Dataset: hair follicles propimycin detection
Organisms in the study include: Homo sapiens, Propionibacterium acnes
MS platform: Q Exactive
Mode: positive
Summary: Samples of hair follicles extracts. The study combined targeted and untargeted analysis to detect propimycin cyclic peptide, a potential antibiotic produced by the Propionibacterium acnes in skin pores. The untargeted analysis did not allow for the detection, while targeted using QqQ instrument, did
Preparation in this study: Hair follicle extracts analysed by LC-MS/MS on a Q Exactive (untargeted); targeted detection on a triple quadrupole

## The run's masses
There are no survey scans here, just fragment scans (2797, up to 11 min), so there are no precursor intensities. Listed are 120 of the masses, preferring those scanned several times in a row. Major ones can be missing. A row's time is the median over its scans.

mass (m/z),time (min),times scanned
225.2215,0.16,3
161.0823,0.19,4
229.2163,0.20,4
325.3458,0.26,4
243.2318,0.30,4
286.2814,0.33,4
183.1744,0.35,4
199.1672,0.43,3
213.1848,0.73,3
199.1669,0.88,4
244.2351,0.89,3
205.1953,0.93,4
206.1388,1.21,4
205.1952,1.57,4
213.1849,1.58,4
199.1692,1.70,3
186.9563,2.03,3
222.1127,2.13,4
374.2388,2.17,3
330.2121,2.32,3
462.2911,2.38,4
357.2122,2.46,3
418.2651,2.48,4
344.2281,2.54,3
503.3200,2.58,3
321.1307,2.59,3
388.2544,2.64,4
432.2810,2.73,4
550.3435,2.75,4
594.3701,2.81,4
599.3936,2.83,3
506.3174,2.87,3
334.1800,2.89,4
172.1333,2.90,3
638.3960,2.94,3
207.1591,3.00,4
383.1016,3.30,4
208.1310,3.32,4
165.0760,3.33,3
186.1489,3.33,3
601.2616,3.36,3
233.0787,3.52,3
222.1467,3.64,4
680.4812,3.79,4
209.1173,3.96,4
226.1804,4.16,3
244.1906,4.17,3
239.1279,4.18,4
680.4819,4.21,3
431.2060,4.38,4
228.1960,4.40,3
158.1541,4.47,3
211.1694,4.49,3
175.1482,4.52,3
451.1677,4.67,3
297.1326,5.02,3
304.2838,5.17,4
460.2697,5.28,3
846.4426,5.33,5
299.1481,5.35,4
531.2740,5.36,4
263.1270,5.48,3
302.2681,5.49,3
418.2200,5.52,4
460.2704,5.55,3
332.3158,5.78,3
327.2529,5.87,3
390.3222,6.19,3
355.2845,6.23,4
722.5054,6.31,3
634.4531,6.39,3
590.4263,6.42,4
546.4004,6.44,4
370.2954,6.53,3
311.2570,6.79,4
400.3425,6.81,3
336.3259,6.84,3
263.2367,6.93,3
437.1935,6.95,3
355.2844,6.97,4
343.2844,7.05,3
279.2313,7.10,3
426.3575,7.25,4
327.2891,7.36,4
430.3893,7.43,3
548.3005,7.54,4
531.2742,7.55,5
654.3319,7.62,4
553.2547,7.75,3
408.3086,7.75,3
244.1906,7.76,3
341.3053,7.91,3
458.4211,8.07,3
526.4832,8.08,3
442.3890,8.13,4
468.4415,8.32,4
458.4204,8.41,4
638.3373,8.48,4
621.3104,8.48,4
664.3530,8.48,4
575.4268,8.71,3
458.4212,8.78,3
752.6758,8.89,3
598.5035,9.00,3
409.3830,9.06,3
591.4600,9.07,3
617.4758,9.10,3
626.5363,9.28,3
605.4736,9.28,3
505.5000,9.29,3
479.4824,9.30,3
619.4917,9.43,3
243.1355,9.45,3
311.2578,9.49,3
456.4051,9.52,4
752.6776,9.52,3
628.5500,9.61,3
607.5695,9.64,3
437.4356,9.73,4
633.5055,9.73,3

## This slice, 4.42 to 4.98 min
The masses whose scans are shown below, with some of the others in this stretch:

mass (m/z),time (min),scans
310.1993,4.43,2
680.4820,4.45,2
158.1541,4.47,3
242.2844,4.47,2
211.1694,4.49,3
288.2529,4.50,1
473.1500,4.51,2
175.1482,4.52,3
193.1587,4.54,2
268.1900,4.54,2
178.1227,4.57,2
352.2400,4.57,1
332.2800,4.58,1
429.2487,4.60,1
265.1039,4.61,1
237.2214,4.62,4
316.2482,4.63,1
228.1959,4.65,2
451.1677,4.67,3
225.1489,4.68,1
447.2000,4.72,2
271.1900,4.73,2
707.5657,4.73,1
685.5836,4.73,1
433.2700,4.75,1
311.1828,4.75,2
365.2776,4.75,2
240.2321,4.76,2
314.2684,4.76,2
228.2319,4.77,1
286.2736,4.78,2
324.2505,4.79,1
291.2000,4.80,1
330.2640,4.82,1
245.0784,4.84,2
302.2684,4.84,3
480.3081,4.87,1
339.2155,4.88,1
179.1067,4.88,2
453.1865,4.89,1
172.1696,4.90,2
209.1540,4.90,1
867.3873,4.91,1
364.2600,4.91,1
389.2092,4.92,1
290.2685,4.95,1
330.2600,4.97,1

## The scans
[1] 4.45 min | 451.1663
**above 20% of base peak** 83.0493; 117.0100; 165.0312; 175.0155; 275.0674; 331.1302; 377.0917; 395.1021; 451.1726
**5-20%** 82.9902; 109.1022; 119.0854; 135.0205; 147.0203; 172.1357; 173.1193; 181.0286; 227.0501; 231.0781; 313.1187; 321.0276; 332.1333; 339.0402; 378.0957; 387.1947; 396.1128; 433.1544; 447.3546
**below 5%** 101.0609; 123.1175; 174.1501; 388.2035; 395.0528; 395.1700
Tentative composition C19H33O8P2+.
Fragment ions: 433.1544 = C19H31O7P2+ loss of H2O; 395.1021 = C15H25O8P2+ loss of C4H8; 377.0917 = C15H23O7P2+ loss of C4H10O; 339.0402 = C11H17O8P2+; 321.0276 = C11H15O7P2+; 313.1187 = C15H22O5P+; 231.0781 = C10H16O4P+; 175.0155 = C6H8O4P+; 165.0312 = C5H10O4P+; 147.0203 = C5H8O3P+; 135.0205 = C4H8O3P+; 119.0854 = C9H11+; 83.0493 = C5H7O+; 82.9902 = H4O3P+

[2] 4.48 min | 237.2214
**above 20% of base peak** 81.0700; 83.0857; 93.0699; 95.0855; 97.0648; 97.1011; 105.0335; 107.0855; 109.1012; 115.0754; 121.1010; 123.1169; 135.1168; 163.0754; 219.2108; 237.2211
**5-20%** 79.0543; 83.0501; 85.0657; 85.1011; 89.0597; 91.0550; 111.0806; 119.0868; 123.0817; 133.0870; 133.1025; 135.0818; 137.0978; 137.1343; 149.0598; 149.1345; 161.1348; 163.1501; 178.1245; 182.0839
Composition C16H29O+; not identified further.
Fragment ions: 237.2211 = precursor; 219.2108 = C16H27+ loss of H2O; 111.0806 = C7H11O+; 109.1012 = C8H13+; 107.0855 = C8H11+; 97.1011 = C7H13+; 97.0648 = C6H9O+; 95.0855 = C7H11+; 93.0699 = C7H9+; 91.0550 = C7H7+; 85.1011 = C6H13+; 85.0657 = C5H9O+; 83.0857 = C6H11+; 83.0501 = C5H7O+; 81.0700 = C6H9+; 79.0543 = C6H7+

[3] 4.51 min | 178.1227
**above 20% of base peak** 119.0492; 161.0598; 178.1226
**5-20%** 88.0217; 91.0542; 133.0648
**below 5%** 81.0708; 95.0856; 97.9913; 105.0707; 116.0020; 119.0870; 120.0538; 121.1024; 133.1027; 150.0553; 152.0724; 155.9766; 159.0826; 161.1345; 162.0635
Composition C11H16NO+; not identified further.
Fragment ions: 178.1226 = precursor; 133.0648 = C9H9O+ loss of C2H7N; 119.0492 = C8H7O+ loss of C3H9N; 95.0856 = C7H11+ loss of C4H5NO; 91.0542 = C7H7+ loss of C4H9NO; 81.0708 = C6H9+ loss of C5H7NO

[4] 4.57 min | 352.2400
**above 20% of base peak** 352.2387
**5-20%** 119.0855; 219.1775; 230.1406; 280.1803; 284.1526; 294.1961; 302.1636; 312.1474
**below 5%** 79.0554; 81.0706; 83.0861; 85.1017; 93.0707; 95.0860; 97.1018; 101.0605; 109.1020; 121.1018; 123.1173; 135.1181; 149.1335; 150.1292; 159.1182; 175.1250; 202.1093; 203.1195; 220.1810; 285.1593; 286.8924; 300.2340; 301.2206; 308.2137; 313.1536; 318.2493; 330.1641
Fragments with one fitting formula: 119.0855 C9H11+, 109.1020 C8H13+, 101.0605 C5H9O2+, 97.1018 C7H13+, 95.0860 C7H11+, 93.0707 C7H9+, 85.1017 C6H13+, 83.0861 C6H11+, 81.0706 C6H9+.

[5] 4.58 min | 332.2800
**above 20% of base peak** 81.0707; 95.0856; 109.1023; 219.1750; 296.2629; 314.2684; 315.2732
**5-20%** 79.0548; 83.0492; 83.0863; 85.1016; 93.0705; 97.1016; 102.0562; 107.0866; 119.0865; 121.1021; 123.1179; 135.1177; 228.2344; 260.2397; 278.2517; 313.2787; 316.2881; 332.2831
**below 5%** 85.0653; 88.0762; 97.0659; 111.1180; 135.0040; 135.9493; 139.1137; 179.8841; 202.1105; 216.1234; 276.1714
Composition C18H38NO4+; not identified further.
Fragment ions: 332.2831 = precursor; 314.2684 = C18H36NO3+ loss of H2O; 219.1750 = C15H23O+; 97.1016 = C7H13+; 95.0856 = C7H11+; 93.0705 = C7H9+; 88.0762 = C4H10NO+; 85.1016 = C6H13+; 85.0653 = C5H9O+; 83.0863 = C6H11+; 83.0492 = C5H7O+; 81.0707 = C6H9+; 79.0548 = C6H7+

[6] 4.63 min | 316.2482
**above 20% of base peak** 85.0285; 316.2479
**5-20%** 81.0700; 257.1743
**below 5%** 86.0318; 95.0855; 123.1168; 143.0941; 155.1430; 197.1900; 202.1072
[M+H]+ of CAR 10:0, C17H33NO4 (rule-based lipid annotation).
Fragment ions: 316.2479 = precursor; 257.1743 = C14H25O4+ loss of C3H9N; 202.1072 = C9H16NO4+; 155.1430 = C10H19O+; 95.0855 = C7H11+; 85.0285 = C4H5O2+; 81.0700 = C6H9+

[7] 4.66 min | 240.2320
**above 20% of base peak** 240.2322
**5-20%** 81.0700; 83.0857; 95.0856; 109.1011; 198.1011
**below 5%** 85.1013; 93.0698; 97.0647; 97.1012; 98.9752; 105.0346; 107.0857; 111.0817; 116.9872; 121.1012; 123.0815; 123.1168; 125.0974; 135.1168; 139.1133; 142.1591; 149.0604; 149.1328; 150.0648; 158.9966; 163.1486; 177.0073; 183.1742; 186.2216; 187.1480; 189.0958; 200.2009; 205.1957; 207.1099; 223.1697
Composition C15H30NO+; not identified further.
Fragment ions: 240.2322 = precursor; 205.1957 = C15H25+ loss of H2O + NH3; 200.2009 = C12H26NO+ loss of C3H4; 186.2216 = C12H28N+ loss of C3H2O; 183.1742 = C12H23O+ loss of C3H7N; 163.1486 = C12H19+; 142.1591 = C9H20N+ loss of C6H10O; 109.1011 = C8H13+; 107.0857 = C8H11+; 97.1012 = C7H13+; 97.0647 = C6H9O+; 95.0856 = C7H11+; 93.0698 = C7H9+; 85.1013 = C6H13+; 83.0857 = C6H11+; 81.0700 = C6H9+

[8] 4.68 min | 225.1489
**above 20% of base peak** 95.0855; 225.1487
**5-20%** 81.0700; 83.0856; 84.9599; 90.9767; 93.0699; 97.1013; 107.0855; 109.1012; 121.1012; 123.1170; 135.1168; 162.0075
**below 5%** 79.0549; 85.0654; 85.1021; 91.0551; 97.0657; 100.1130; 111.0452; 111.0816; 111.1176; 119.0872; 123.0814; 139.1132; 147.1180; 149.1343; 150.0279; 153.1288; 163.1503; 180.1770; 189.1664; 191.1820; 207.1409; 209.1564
Composition C13H21O3+; not identified further.
Fragment ions: 225.1487 = precursor; 123.0814 = C8H11O+; 111.1176 = C8H15+; 109.1012 = C8H13+; 107.0855 = C8H11+; 97.1013 = C7H13+; 97.0657 = C6H9O+; 95.0855 = C7H11+; 93.0699 = C7H9+; 91.0551 = C7H7+; 85.1021 = C6H13+; 85.0654 = C5H9O+; 83.0856 = C6H11+; 81.0700 = C6H9+; 79.0549 = C6H7+

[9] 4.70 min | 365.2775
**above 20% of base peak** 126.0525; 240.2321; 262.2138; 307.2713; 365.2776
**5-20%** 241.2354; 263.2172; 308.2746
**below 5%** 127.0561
Lauramidopropyl betaine, CCCCCCCCCCCC(=O)NCCC[N+](C)(C)CC(=O)[O-] or a close isomer (C19H38N2O3, [M+Na]+).
Fragment ions: 365.2776 = precursor; 307.2713 = C17H36N2NaO+ loss of C2H2O2; 262.2138 = C15H29NNaO+; 240.2321 = C15H30NO+; 126.0525 = C4H9NNaO2+

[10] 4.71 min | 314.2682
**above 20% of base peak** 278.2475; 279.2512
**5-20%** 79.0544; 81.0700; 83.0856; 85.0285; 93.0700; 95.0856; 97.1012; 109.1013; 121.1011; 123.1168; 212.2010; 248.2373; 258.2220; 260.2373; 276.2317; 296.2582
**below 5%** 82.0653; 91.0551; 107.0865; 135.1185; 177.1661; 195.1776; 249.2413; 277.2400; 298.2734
Likely formula C18H35NO3 ([M+H]+, ion C18H36NO3+).
Fragment ions: 296.2582 = C18H34NO2+ loss of H2O; 278.2475 = C18H32NO+ loss of 2 H2O; 260.2373 = C18H30N+ loss of 3 H2O; 248.2373 = C17H30N+; 212.2010 = C13H26NO+; 109.1013 = C8H13+; 97.1012 = C7H13+; 95.0856 = C7H11+; 93.0700 = C7H9+; 85.0285 = C4H5O2+; 83.0856 = C6H11+; 82.0653 = C5H8N+; 81.0700 = C6H9+; 79.0544 = C6H7+

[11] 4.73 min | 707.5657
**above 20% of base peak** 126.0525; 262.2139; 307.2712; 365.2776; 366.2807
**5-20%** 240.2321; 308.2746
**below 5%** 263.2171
Comes out with scan 9, and together they fit one molecule, C19H38N2O3, as [M+Na]+ there and [2M+Na]+ here. That would make the ion C38H76N4NaO6+.
Fragment ions: 240.2321 = C15H30NO+; 126.0525 = C4H9NNaO2+

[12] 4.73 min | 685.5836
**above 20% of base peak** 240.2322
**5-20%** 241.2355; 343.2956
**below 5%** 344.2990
Composition C38H77N4O6+; not identified further.
Fragment ions: 343.2956 = C19H39N2O3+; 240.2322 = C15H30NO+

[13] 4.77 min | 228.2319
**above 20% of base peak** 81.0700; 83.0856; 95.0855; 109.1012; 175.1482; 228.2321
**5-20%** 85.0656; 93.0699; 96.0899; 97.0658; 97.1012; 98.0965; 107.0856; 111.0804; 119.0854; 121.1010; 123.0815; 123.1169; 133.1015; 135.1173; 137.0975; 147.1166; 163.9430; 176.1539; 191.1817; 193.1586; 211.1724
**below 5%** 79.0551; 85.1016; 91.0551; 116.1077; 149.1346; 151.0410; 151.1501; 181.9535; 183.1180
Likely formula C14H29NO ([M+H]+, ion C14H30NO+).
Fragment ions: 228.2321 = precursor; 116.1077 = C6H14NO+; 111.0804 = C7H11O+; 109.1012 = C8H13+; 107.0856 = C8H11+; 98.0965 = C6H12N+; 97.1012 = C7H13+; 95.0855 = C7H11+; 93.0699 = C7H9+; 85.1016 = C6H13+; 85.0656 = C5H9O+; 83.0856 = C6H11+; 81.0700 = C6H9+; 79.0551 = C6H7+
Possible structures for C14H29NO [M+H]+ (probability): 2-aminotetradec-3-en-1-ol, CCCCCCCCCCC=CC(N)CO (0.27); none of these (0.73)

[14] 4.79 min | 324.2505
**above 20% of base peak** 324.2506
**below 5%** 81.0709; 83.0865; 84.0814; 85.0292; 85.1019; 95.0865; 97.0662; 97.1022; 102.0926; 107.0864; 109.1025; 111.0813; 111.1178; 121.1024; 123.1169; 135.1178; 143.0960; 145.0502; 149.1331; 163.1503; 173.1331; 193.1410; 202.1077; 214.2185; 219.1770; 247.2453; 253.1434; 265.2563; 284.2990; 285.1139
Likely formula C17H35NO3 ([M+Na]+, ion C17H35NNaO3+). This ion alone may not settle the call.
Fragment ions: 324.2506 = precursor; 173.1331 = C13H17+; 149.1331 = C11H17+; 111.1178 = C8H15+; 111.0813 = C7H11O+; 107.0864 = C8H11+; 97.1022 = C7H13+; 95.0865 = C7H11+; 85.1019 = C6H13+; 85.0292 = C4H5O2+; 84.0814 = C5H10N+; 83.0865 = C6H11+; 81.0709 = C6H9+

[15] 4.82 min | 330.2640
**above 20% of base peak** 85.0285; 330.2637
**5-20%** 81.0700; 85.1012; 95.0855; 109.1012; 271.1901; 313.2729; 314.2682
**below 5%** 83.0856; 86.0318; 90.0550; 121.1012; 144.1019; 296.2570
Lipid: CAR 11:0 (C18H35NO4, [M+H]+).
Fragment ions: 330.2637 = precursor; 271.1901 = C15H27O4+ loss of C3H9N; 109.1012 = C8H13+; 95.0855 = C7H11+; 85.1012 = C6H13+; 85.0285 = C4H5O2+; 83.0856 = C6H11+; 81.0700 = C6H9+

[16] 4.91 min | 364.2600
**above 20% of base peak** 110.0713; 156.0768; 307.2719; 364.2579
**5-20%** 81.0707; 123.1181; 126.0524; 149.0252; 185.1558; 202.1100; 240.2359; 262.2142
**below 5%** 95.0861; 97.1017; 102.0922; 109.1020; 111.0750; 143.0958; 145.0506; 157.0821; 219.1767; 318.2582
Tentatively the lipid FA 14:1 amide of histidine (C20H33N3O3, [M+H]+).
Fragment ions: 364.2579 = precursor; 202.1100 = C12H14N2O+•; 156.0768 = C6H10N3O2+; 110.0713 = C5H8N3+; 95.0861 = C7H11+; 81.0707 = C6H9+

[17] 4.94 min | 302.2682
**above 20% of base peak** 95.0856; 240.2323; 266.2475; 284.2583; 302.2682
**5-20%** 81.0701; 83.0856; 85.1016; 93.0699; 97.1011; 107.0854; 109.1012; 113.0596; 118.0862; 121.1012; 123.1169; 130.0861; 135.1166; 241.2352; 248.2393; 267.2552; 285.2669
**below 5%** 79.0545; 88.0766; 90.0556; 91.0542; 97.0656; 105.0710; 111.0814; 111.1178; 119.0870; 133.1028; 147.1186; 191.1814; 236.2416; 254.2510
Appears at about the same time as scan 14, and the two masses fit one molecule, C17H35NO3, as [M+Na]+ there and [M+H]+ here. So this ion is probably C17H36NO3+.
Fragment ions: 302.2682 = precursor; 284.2583 = C17H34NO2+ loss of H2O; 266.2475 = C17H32NO+ loss of 2 H2O; 240.2323 = C15H30NO+ loss of C2H6O2; 130.0861 = C6H12NO2+; 118.0862 = C5H12NO2+; 113.0596 = C6H9O2+; 111.1178 = C8H15+; 111.0814 = C7H11O+; 109.1012 = C8H13+; 107.0854 = C8H11+; 97.1011 = C7H13+; 97.0656 = C6H9O+; 95.0856 = C7H11+; 93.0699 = C7H9+; 91.0542 = C7H7+; 90.0556 = C3H8NO2+; 88.0766 = C4H10NO+; 85.1016 = C6H13+; 83.0856 = C6H11+; 81.0701 = C6H9+; 79.0545 = C6H7+

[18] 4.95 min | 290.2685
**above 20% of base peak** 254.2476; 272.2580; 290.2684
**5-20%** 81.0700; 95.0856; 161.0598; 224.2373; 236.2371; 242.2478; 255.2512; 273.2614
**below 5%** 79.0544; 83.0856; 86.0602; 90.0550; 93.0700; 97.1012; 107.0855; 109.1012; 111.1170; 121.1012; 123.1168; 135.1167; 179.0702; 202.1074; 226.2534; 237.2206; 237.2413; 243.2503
Composition C16H36NO3+; not identified further.
Fragment ions: 290.2684 = precursor; 272.2580 = C16H34NO2+ loss of H2O; 254.2476 = C16H32NO+ loss of 2 H2O; 242.2478 = C15H32NO+ loss of CH4O2; 237.2206 = C16H29O+ loss of 2 H2O + NH3; 236.2371 = C16H30N+ loss of 3 H2O; 226.2534 = C15H32N+ loss of CH2O2 + H2O; 224.2373 = C15H30N+; 109.1012 = C8H13+; 107.0855 = C8H11+; 97.1012 = C7H13+; 95.0856 = C7H11+; 93.0700 = C7H9+; 90.0550 = C3H8NO2+; 83.0856 = C6H11+; 81.0700 = C6H9+; 79.0544 = C6H7+

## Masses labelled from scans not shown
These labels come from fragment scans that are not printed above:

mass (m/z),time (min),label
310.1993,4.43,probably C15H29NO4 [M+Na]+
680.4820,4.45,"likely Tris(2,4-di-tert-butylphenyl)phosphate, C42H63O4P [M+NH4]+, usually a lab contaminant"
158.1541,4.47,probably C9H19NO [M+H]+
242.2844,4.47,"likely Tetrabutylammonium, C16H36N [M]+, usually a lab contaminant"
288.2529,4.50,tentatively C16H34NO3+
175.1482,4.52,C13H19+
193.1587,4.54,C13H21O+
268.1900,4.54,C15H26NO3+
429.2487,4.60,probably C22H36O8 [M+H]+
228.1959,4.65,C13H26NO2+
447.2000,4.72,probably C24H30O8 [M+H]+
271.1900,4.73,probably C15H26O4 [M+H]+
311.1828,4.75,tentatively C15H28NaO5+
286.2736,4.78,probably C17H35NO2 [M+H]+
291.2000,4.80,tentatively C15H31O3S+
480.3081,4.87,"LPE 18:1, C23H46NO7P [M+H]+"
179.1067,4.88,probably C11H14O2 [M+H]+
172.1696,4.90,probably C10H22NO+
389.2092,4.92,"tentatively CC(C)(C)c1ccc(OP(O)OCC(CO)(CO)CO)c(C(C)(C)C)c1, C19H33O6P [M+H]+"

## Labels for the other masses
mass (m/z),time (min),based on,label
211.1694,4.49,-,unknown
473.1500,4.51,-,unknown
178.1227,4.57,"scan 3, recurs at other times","C11H16NO+ (perhaps background, or a peak's tail)"
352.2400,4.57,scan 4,unknown
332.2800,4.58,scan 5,C18H38NO4+
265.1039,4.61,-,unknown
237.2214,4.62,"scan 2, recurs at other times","C16H29O+ (perhaps background, or a peak's tail)"
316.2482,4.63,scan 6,"CAR 10:0, C17H33NO4 [M+H]+"
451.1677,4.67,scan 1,tentatively C19H33O8P2+
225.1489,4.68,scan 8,C13H21O3+
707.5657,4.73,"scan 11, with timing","probably [2M+Na]+ of the molecule that gives 365.2776 (Lauramidopropyl betaine or an isomer), usually a lab contaminant"
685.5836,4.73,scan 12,C38H77N4O6+
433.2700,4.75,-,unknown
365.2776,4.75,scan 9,"Lauramidopropyl betaine or an isomer, C19H38N2O3 [M+Na]+, usually a lab contaminant"
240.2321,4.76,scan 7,C15H30NO+
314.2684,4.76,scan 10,probably C18H35NO3 [M+H]+
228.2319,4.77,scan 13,probably C14H29NO [M+H]+
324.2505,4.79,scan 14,probably C17H35NO3 [M+Na]+
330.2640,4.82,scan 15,"CAR 11:0, C18H35NO4 [M+H]+"
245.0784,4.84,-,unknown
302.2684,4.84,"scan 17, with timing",probably [M+H]+ of the molecule that gives 324.2505 (C17H35NO3)
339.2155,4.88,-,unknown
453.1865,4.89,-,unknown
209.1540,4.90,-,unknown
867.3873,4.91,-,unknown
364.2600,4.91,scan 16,"tentatively FA 14:1 amide of histidine, C20H33N3O3 [M+H]+"
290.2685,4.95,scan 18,C16H36NO3+
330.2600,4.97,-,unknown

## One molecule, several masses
- At 4.75 min, 2 masses probably come from one molecule, Lauramidopropyl betaine or an isomer (C19H38N2O3), usually a lab contaminant: 365.2776 [M+Na]+ and 707.5657 [2M+Na]+.
- At 4.79 min, 2 masses probably come from one molecule, C17H35NO3: 324.2505 [M+Na]+ and 302.2684 [M+H]+.